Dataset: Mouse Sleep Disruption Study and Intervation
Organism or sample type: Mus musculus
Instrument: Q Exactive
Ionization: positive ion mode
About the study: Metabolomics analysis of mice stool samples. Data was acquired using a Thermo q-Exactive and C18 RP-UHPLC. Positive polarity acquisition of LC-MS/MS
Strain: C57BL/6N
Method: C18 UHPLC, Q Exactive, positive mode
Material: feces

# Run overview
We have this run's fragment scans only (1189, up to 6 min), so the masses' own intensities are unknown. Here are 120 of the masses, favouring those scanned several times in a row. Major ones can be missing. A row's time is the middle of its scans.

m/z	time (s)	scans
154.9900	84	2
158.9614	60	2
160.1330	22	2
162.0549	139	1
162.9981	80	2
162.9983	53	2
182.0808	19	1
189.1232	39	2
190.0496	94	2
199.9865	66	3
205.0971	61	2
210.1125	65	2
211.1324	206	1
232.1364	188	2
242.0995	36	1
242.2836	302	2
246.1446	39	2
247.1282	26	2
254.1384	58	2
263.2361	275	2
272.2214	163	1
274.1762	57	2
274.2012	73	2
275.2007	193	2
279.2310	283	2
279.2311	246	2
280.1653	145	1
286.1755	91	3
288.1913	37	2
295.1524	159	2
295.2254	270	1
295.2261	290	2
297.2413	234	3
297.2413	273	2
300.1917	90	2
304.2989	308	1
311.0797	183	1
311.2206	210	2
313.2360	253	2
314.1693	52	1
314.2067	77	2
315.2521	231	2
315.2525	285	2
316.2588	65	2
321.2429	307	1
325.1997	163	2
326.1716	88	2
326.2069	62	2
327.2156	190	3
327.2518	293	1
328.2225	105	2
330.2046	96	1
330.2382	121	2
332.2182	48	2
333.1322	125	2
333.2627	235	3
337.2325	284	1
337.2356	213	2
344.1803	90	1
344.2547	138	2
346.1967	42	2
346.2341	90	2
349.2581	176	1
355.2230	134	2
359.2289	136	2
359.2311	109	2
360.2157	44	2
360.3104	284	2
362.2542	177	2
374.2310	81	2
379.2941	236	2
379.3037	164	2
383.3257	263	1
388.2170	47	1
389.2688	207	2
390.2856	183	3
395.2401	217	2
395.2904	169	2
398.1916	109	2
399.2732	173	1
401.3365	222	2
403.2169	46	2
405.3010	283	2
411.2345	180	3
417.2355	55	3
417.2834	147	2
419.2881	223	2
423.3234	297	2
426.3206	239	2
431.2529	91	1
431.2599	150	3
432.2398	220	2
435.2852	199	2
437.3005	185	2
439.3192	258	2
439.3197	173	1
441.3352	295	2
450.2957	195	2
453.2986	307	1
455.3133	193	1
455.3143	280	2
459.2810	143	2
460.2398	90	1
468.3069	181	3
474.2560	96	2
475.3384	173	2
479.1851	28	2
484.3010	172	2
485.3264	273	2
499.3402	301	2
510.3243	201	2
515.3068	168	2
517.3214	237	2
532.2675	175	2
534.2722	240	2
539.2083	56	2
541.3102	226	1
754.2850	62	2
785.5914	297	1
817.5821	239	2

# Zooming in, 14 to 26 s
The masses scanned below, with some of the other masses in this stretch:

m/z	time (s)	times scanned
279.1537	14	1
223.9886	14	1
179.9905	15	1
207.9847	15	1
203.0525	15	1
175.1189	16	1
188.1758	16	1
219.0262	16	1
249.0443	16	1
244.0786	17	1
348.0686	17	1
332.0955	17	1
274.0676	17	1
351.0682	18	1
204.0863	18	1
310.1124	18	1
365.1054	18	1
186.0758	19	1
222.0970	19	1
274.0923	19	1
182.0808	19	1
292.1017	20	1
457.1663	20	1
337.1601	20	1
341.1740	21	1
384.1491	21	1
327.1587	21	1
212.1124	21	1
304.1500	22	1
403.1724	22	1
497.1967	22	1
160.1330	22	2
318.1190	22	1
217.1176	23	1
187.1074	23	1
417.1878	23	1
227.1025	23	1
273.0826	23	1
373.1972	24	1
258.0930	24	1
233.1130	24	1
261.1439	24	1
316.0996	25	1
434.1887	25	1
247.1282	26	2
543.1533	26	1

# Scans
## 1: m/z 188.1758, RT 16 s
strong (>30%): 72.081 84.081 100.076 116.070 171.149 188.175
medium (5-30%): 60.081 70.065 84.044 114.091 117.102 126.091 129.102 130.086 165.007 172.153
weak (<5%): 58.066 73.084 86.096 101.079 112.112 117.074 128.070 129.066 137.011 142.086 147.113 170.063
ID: C9H22N3O+; most likely C9H21N3O as [M+H]+. No structure assigned. Likely class: Carboximidic acids and derivatives.
Annotated peaks: 60.081 = C3H10N+; 70.065 = C4H8N+; 72.081 = C4H10N+; 84.044 = C4H6NO+; 84.081 = C5H10N+; 100.076 = C5H10NO+ loss of C4H12N2; 114.091 = C6H12NO+ loss of C3H10N2; 117.102 = C5H13N2O+ loss of C4H9N; 129.102 = C6H13N2O+ loss of C3H9N; 171.149 = C9H19N2O+ loss of NH3; 188.175 = precursor
Structure candidates for C9H21N3O [M+H]+, most likely first: N1-Acetylspermidine, CC(=O)NCCCNCCCCN (0.27); none of these (0.73)

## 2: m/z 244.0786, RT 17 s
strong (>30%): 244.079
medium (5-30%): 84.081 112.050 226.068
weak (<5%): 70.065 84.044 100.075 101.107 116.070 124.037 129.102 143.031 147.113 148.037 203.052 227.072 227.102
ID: C8H15NNaO6+; most likely C8H15NO6 as [M+Na]+. No structure assigned. Likely class: Organooxygen compounds.
Annotated peaks: 70.065 = C4H8N+; 84.044 = C4H6NO+; 84.081 = C5H10N+; 100.075 = C5H10NO+; 116.070 = C5H10NO2+; 124.037 = C4H7NNaO2+; 143.031 = C4H8NaO4+; 203.052 = C6H12NaO6+ loss of C2H3N; 226.068 = C8H13NNaO5+ loss of H2O; 244.079 = precursor
Structure candidates for C8H15NO6 [M+Na]+, most likely first: C=C(O)NC1C(O)OC(CO)C(O)C1O (0.09); N-Acetyl-D-Mannosamine, CC(=O)NC(C=O)C(O)C(O)C(O)CO (0.04); none of these (0.87)

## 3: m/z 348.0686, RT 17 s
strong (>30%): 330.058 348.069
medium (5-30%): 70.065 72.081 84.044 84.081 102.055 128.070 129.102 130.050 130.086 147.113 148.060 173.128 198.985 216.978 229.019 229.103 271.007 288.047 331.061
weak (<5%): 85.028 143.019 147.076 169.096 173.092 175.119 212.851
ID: Losses from the precursor: H2O to 330.058, C2H4O2 to 288.047. Small ions: 147.113 C6H15N2O2+, 147.076 C5H11N2O3+, 130.050 C5H8NO3+, 102.055 C4H8NO2+, 85.028 C4H5O2+, 84.081 C5H10N+, 84.044 C4H6NO+, 72.081 C4H10N+, 70.065 C4H8N+. Tentative formulas, best first: C12H18N3O5S2+, score 0.10.

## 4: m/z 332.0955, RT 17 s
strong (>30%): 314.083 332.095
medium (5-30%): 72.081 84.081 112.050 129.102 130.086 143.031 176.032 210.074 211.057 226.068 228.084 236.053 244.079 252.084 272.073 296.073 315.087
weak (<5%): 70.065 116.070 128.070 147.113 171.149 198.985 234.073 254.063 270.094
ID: Formula C11H19NO9, ion [M+Na]+. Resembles N-acetylneuraminate (CC(O)=NC1C(O)CC(O)(C(=O)O)OC1C(O)C(O)CO) but not peak for peak; possibly an isomer. Compound class: Organic oxygen compounds / Organooxygen compounds.
Annotated peaks: 143.031 = C4H8NaO4+; 210.074 = C8H13NNaO4+; 211.057 = C8H12NaO5+; 226.068 = C8H13NNaO5+; 228.084 = C8H15NNaO5+; 244.079 = C8H15NNaO6+ loss of C3H4O3; 252.084 = C10H15NNaO5+ loss of CH4O4; 254.063 = C9H13NNaO6+ loss of C2H6O3; 270.094 = C10H17NNaO6+ loss of CH2O3; 272.073 = C9H15NNaO7+ loss of C2H4O2; 314.083 = C11H17NNaO8+ loss of H2O; 332.095 = precursor

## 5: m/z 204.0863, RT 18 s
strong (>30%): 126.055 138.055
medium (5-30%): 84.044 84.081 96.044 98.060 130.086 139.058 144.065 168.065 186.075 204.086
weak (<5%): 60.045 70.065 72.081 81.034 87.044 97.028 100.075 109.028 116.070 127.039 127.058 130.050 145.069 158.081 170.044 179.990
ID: Ion formula C8H14NO5+; adduct and structure open. Likely class: Organooxygen compounds. Possibly formed in the source.
Annotated peaks: 60.045 = C2H6NO+; 84.044 = C4H6NO+; 84.081 = C5H10N+; 96.044 = C5H6NO+; 98.060 = C5H8NO+; 116.070 = C5H10NO2+ loss of C3H4O3; 126.055 = C6H8NO2+ loss of C2H6O3; 130.086 = C6H12NO2+ loss of C2H2O3; 138.055 = C7H8NO2+; 144.065 = C6H10NO3+ loss of C2H4O2; 168.065 = C8H10NO3+ loss of 2 H2O; 186.075 = C8H12NO4+ loss of H2O; 204.086 = precursor

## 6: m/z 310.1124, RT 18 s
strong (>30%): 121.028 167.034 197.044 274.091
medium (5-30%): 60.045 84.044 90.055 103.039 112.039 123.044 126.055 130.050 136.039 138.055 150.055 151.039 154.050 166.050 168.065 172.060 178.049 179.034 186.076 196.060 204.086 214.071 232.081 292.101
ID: Elutes with scan 4, and together they fit one molecule, C11H19NO9, as [M+Na]+ there and [M+H]+ here. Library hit: N-acetylneuraminate; C11H19NO9; [M+H]+; CC(O)=NC1C(O)CC(O)(C(=O)O)OC1C(O)C(O)CO. The spectrum does not separate it from Aceneuramic acid (CC(=O)NC(C(O)CC(=O)C(=O)O)C(O)C(O)C(O)CO). Belongs to Organic oxygen compounds / Organooxygen compounds.
Annotated peaks: 60.045 = C2H6NO+; 84.044 = C4H6NO+; 103.039 = C4H7O3+; 112.039 = C5H6NO2+; 121.028 = C7H5O2+; 123.044 = C7H7O2+; 126.055 = C6H8NO2+; 130.050 = C5H8NO3+; 136.039 = C7H6NO2+; 138.055 = C7H8NO2+; 150.055 = C8H8NO2+; 151.039 = C8H7O3+; 154.050 = C7H8NO3+; 166.050 = C8H8NO3+; 167.034 = C8H7O4+; 168.065 = C8H10NO3+; 172.060 = C7H10NO4+; 178.049 = C9H8NO3+; 179.034 = C9H7O4+; 186.076 = C8H12NO4+; 196.060 = C9H10NO4+; 197.044 = C9H9O5+; 214.071 = C9H12NO5+; 232.081 = C9H14NO6+ loss of C2H6O3; 274.091 = C11H16NO7+ loss of 2 H2O; 292.101 = C11H18NO8+ loss of H2O

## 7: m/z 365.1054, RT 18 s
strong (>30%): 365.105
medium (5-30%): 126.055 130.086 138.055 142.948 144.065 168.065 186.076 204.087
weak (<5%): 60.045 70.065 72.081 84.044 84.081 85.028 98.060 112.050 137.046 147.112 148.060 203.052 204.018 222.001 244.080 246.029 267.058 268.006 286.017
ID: Losses from the precursor: C6H10O5 to 203.052. Small ions: 147.112 C6H15N2O2+, 144.065 C6H10NO3+, 85.028 C4H5O2+, 84.081 C5H10N+, 84.044 C4H6NO+, 72.081 C4H10N+, 70.065 C4H8N+, 60.045 C2H6NO+.

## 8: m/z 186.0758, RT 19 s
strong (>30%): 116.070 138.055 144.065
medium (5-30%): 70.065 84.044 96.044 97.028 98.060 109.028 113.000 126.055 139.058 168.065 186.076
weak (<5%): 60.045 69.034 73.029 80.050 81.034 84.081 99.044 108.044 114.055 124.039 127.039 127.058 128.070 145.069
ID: Ion formula C8H12NO4+; adduct and structure open. Possibly formed in the source.
Annotated peaks: 60.045 = C2H6NO+; 70.065 = C4H8N+; 84.044 = C4H6NO+; 96.044 = C5H6NO+ loss of C3H6O3; 97.028 = C5H5O2+ loss of C3H7NO2; 98.060 = C5H8NO+ loss of C3H4O3; 109.028 = C6H5O2+ loss of C2H7NO2; 116.070 = C5H10NO2+ loss of C3H2O2; 126.055 = C6H8NO2+ loss of C2H4O2; 138.055 = C7H8NO2+ loss of CH4O2; 144.065 = C6H10NO3+ loss of C2H2O; 168.065 = C8H10NO3+ loss of H2O; 186.076 = precursor

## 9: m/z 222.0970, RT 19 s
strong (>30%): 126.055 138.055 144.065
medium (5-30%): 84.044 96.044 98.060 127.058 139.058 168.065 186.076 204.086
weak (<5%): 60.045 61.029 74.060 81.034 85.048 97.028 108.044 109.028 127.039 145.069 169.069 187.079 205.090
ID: Elutes with scan 2, and together they fit one molecule, C8H15NO6, as [M+Na]+ there and [M+H]+ here. Level 2: N-acetylglucosamine | C8H15NO6 | [M+H]+ | CC(=O)NC1C(O)OC(CO)C(O)C1O The spectrum does not separate it from N-Acetyl-D-Mannosamine (CC(O)=NC(C=O)C(O)C(O)C(O)CO). Belongs to Organooxygen compounds.
Annotated peaks: 60.045 = C2H6NO+; 81.034 = C5H5O+; 84.044 = C4H6NO+; 96.044 = C5H6NO+; 97.028 = C5H5O2+; 98.060 = C5H8NO+; 109.028 = C6H5O2+; 126.055 = C6H8NO2+; 127.039 = C6H7O3+; 138.055 = C7H8NO2+; 144.065 = C6H10NO3+ loss of C2H6O3; 168.065 = C8H10NO3+ loss of 3 H2O; 186.076 = C8H12NO4+ loss of 2 H2O; 204.086 = C8H14NO5+ loss of H2O

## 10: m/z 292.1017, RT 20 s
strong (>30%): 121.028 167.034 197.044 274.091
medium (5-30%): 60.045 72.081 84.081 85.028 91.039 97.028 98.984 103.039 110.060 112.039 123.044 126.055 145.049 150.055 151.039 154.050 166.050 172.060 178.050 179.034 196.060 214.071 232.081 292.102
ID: Comes out with scan 6, and together they fit one molecule, C11H19NO9, as [M+H]+ there and [M+H-H2O]+ here. That would make the ion C11H18NO8+.
Annotated peaks: 60.045 = C2H6NO+; 72.081 = C4H10N+; 84.081 = C5H10N+; 85.028 = C4H5O2+; 91.039 = C3H7O3+; 97.028 = C5H5O2+; 103.039 = C4H7O3+; 110.060 = C6H8NO+; 112.039 = C5H6NO2+; 121.028 = C7H5O2+; 123.044 = C7H7O2+; 126.055 = C6H8NO2+; 145.049 = C6H9O4+; 150.055 = C8H8NO2+; 151.039 = C8H7O3+; 154.050 = C7H8NO3+; 166.050 = C8H8NO3+; 167.034 = C8H7O4+; 172.060 = C7H10NO4+; 178.050 = C9H8NO3+; 179.034 = C9H7O4+; 196.060 = C9H10NO4+; 197.044 = C9H9O5+; 214.071 = C9H12NO5+ loss of C2H6O3; 232.081 = C9H14NO6+ loss of C2H4O2; 274.091 = C11H16NO7+ loss of H2O; 292.102 = precursor

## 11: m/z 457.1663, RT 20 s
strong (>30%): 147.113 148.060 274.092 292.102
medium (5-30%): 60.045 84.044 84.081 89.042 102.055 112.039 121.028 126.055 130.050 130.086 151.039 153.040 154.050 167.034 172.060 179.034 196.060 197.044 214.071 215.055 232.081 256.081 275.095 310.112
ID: Small ions: 147.113 C6H15N2O2+, 130.050 C5H8NO3+, 112.039 C5H6NO2+, 102.055 C4H8NO2+, 84.081 C5H10N+, 84.044 C4H6NO+, 60.045 C2H6NO+.

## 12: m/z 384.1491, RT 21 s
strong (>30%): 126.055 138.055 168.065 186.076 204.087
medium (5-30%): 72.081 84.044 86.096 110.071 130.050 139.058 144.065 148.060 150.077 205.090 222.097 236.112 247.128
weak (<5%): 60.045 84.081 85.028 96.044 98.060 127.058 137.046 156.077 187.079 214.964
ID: Gal.beta.1-4GlcNAc, CC(=O)NC1C(O)OC(CO)C(OC2OC(CO)C(O)C(O)C2O)C1O or a close isomer (C14H25NO11, [M+H]+). Likely class: Organooxygen compounds.
Annotated peaks: 60.045 = C2H6NO+; 72.081 = C4H10N+; 84.044 = C4H6NO+; 86.096 = C5H12N+; 98.060 = C5H8NO+; 126.055 = C6H8NO2+; 130.050 = C5H8NO3+; 138.055 = C7H8NO2+; 144.065 = C6H10NO3+; 148.060 = C5H10NO4+; 168.065 = C8H10NO3+; 186.076 = C8H12NO4+; 204.087 = C8H14NO5+; 222.097 = C8H16NO6+; 236.112 = C9H18NO6+
Structure candidates for C14H25NO11 [M+H]+, most likely first: Gal.beta.1-4GlcNAc, CC(=O)NC1C(O)OC(CO)C(OC2OC(CO)C(O)C(O)C2O)C1O (0.27); Glycan Lacto-N-biose, CC(=O)NC1C(O)OC(CO)C(O)C1OC1OC(CO)C(O)C(O)C1O (0.14); beta-Galp-(1->6)-GlcNAcp, CC(=O)NC1C(O)OC(COC2OC(CO)C(O)C(O)C2O)C(O)C1O (0.07); beta-GalpNAc-(1->2)-Galp, CC(=O)NC1C(OC2C(O)OC(CO)C(O)C2O)OC(CO)C(O)C1O (0.03); none of these (0.49)

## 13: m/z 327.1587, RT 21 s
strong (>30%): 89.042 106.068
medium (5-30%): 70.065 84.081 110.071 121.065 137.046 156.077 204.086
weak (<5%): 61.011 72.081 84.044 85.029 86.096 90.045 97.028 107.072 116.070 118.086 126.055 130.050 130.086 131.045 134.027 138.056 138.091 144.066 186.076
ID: Small ions: 84.081 C5H10N+, 70.065 C4H8N+.

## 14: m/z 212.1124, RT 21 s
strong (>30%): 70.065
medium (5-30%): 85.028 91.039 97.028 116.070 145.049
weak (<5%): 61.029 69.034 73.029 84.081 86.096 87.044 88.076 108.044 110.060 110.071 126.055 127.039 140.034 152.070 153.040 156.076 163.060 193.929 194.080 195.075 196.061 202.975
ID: Ion formula C7H18NO6+; adduct and structure open. Likely class: Organooxygen compounds.
Annotated peaks: 85.028 = C4H5O2+; 91.039 = C3H7O3+; 97.028 = C5H5O2+; 127.039 = C6H7O3+; 145.049 = C6H9O4+

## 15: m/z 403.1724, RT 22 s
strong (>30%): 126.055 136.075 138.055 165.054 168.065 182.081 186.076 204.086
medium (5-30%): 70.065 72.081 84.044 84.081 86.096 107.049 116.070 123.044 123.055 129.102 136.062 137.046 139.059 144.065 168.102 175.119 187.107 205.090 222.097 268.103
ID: Small ions: 144.065 C6H10NO3+, 116.070 C5H10NO2+, 86.096 C5H12N+, 84.081 C5H10N+, 84.044 C4H6NO+, 72.081 C4H10N+, 70.065 C4H8N+.

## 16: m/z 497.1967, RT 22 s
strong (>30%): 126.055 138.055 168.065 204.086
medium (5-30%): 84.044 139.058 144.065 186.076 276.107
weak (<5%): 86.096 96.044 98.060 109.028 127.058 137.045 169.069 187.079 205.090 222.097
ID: [M+H]+, C19H32N2O13, CC(=O)NC1C(OC2C(CO)OC(O)C(NC(C)=O)C2OC(C)C(=O)O)OC(CO)C(O)C1O, (NAG)(NAM)-None [level 2]. Compound class: Organic oxygen compounds / Organooxygen compounds.
Annotated peaks: 84.044 = C4H6NO+; 98.060 = C5H8NO+; 126.055 = C6H8NO2+; 138.055 = C7H8NO2+; 144.065 = C6H10NO3+; 168.065 = C8H10NO3+; 186.076 = C8H12NO4+; 204.086 = C8H14NO5+ HexNAc oxonium; 276.107 = C11H18NO7+ from *C1C(CO)OC(O)C(NC(C)=O)C1OC(C)C(=O)O

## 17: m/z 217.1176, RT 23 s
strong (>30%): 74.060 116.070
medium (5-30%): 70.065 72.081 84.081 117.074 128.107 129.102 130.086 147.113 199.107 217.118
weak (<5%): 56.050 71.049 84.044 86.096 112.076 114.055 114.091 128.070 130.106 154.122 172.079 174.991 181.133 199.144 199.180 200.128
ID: C9H17N2O4+; most likely C9H16N2O4 as [M+H]+. No structure assigned. Likely class: Carboxylic acids and derivatives.
Annotated peaks: 70.065 = C4H8N+; 72.081 = C4H10N+; 74.060 = C3H8NO+; 84.081 = C5H10N+; 116.070 = C5H10NO2+; 128.107 = C7H14NO+ loss of C2H3NO3; 129.102 = C6H13N2O+ loss of C3H4O3; 130.086 = C6H12NO2+ loss of C3H5NO2; 147.113 = C6H15N2O2+ loss of C3H2O2; 199.107 = C9H15N2O3+ loss of H2O; 217.118 = precursor
Structure candidates for C9H16N2O4 [M+H]+, most likely first: H-thr-pro-oh, CC(O)C(N)C(=O)N1CCCC1C(=O)O (0.46); none of these (0.54)

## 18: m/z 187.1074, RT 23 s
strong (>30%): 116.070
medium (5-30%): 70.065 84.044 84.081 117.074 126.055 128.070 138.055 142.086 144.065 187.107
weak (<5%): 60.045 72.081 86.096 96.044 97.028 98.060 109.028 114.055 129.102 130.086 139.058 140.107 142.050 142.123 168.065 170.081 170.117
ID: Ion formula C8H15N2O3+; adduct and structure open. Likely class: Carboxylic acids and derivatives.
Annotated peaks: 70.065 = C4H8N+; 84.044 = C4H6NO+; 84.081 = C5H10N+; 98.060 = C5H8NO+ loss of C3H7NO2; 116.070 = C5H10NO2+ loss of C3H5NO; 126.055 = C6H8NO2+ loss of C2H7NO; 128.070 = C6H10NO2+ loss of C2H5NO; 138.055 = C7H8NO2+; 142.086 = C7H12NO2+ loss of CH3NO; 144.065 = C6H10NO3+ loss of C2H5N; 187.107 = precursor

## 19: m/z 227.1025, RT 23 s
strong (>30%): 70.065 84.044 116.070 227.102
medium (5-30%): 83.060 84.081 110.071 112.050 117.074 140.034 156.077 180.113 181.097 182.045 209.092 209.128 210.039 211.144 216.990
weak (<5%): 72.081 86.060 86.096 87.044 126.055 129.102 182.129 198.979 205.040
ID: Ion formula C10H15N2O4+; adduct and structure open. Likely class: Carboxylic acids and derivatives.
Annotated peaks: 70.065 = C4H8N+; 72.081 = C4H10N+; 83.060 = C4H7N2+; 84.044 = C4H6NO+; 84.081 = C5H10N+; 116.070 = C5H10NO2+; 129.102 = C6H13N2O+ loss of C4H2O3; 140.034 = C6H6NO3+ loss of C4H9NO; 181.097 = C9H13N2O2+ loss of CH2O2; 182.045 = C8H8NO4+ loss of C2H7N; 209.092 = C10H13N2O3+ loss of H2O; 227.102 = precursor

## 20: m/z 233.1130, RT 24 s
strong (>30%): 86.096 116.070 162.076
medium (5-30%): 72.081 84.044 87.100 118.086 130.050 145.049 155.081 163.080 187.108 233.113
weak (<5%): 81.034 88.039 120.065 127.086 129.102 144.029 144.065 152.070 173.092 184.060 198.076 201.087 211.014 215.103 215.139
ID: C9H17N2O5+; most likely C9H16N2O5 as [M+H]+. No structure assigned. Likely class: Carboxylic acids and derivatives.
Annotated peaks: 72.081 = C4H10N+; 81.034 = C5H5O+; 84.044 = C4H6NO+; 86.096 = C5H12N+; 116.070 = C5H10NO2+; 118.086 = C5H12NO2+; 120.065 = C4H10NO3+; 130.050 = C5H8NO3+; 144.029 = C5H6NO4+ loss of C4H11NO; 145.049 = C6H9O4+ loss of C3H8N2O; 152.070 = C8H10NO2+; 155.081 = C7H11N2O2+ loss of C2H6O3; 162.076 = C6H12NO4+ loss of C3H5NO; 187.108 = C8H15N2O3+ loss of CH2O2; 233.113 = precursor

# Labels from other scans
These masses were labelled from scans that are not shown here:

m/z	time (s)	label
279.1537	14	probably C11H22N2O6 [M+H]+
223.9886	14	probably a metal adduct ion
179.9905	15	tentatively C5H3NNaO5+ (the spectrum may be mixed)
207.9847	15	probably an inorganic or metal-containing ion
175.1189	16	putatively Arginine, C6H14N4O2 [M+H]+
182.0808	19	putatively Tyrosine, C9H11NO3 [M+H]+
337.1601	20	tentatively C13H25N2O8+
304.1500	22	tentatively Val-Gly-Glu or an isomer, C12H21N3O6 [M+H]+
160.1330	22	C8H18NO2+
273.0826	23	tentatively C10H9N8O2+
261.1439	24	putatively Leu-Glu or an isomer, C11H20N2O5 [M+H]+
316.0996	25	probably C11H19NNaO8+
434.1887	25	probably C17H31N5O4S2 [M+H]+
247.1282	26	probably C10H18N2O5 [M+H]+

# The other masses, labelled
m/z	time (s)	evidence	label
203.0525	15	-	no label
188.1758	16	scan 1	probably C9H21N3O [M+H]+
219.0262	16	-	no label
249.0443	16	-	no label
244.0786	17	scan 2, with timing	probably [M+Na]+ of the molecule that gives 222.0970 (putatively N-acetylglucosamine or an isomer)
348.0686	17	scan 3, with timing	probably [M+K]+ of the molecule that gives 310.1124 (putatively N-acetylneuraminate or an isomer)
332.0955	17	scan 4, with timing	probably [M+Na]+ of the molecule that gives 310.1124 (putatively N-acetylneuraminate or an isomer)
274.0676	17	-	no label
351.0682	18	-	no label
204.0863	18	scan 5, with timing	probably [M+H-H2O]+ of the molecule that gives 222.0970 (putatively N-acetylglucosamine or an isomer)
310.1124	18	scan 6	putatively N-acetylneuraminate or an isomer, C11H19NO9 [M+H]+
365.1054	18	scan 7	no label
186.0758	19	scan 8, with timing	probably [M+H-2H2O]+ of the molecule that gives 222.0970 (putatively N-acetylglucosamine or an isomer)
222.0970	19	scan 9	putatively N-acetylglucosamine or an isomer, C8H15NO6 [M+H]+
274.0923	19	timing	probably [M+H-2H2O]+ of the molecule that gives 310.1124 (putatively N-acetylneuraminate or an isomer)
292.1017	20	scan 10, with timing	probably [M+H-H2O]+ of the molecule that gives 310.1124 (putatively N-acetylneuraminate or an isomer)
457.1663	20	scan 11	no label
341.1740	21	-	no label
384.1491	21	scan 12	Gal.beta.1-4GlcNAc or an isomer, C14H25NO11 [M+H]+
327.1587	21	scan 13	no label
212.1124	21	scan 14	C7H18NO6+
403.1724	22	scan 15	no label
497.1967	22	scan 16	putatively (NAG)(NAM)-None, C19H32N2O13 [M+H]+
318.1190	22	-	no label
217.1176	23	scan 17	probably C9H16N2O4 [M+H]+
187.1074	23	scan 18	C8H15N2O3+
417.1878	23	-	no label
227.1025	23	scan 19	C10H15N2O4+
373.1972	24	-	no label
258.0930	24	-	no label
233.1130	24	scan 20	probably C9H16N2O5 [M+H]+
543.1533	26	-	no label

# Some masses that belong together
- At 18 s, 5 masses probably come from one molecule, putatively N-acetylneuraminate or an isomer (C11H19NO9): 310.1124 [M+H]+, 332.0955 [M+Na]+, 348.0686 [M+K]+, 292.1017 [M+H-H2O]+ and 274.0923 [M+H-2H2O]+.
- At 19 s, 4 masses probably come from one molecule, putatively N-acetylglucosamine or an isomer (C8H15NO6): 222.0970 [M+H]+, 244.0786 [M+Na]+, 204.0863 [M+H-H2O]+ and 186.0758 [M+H-2H2O]+.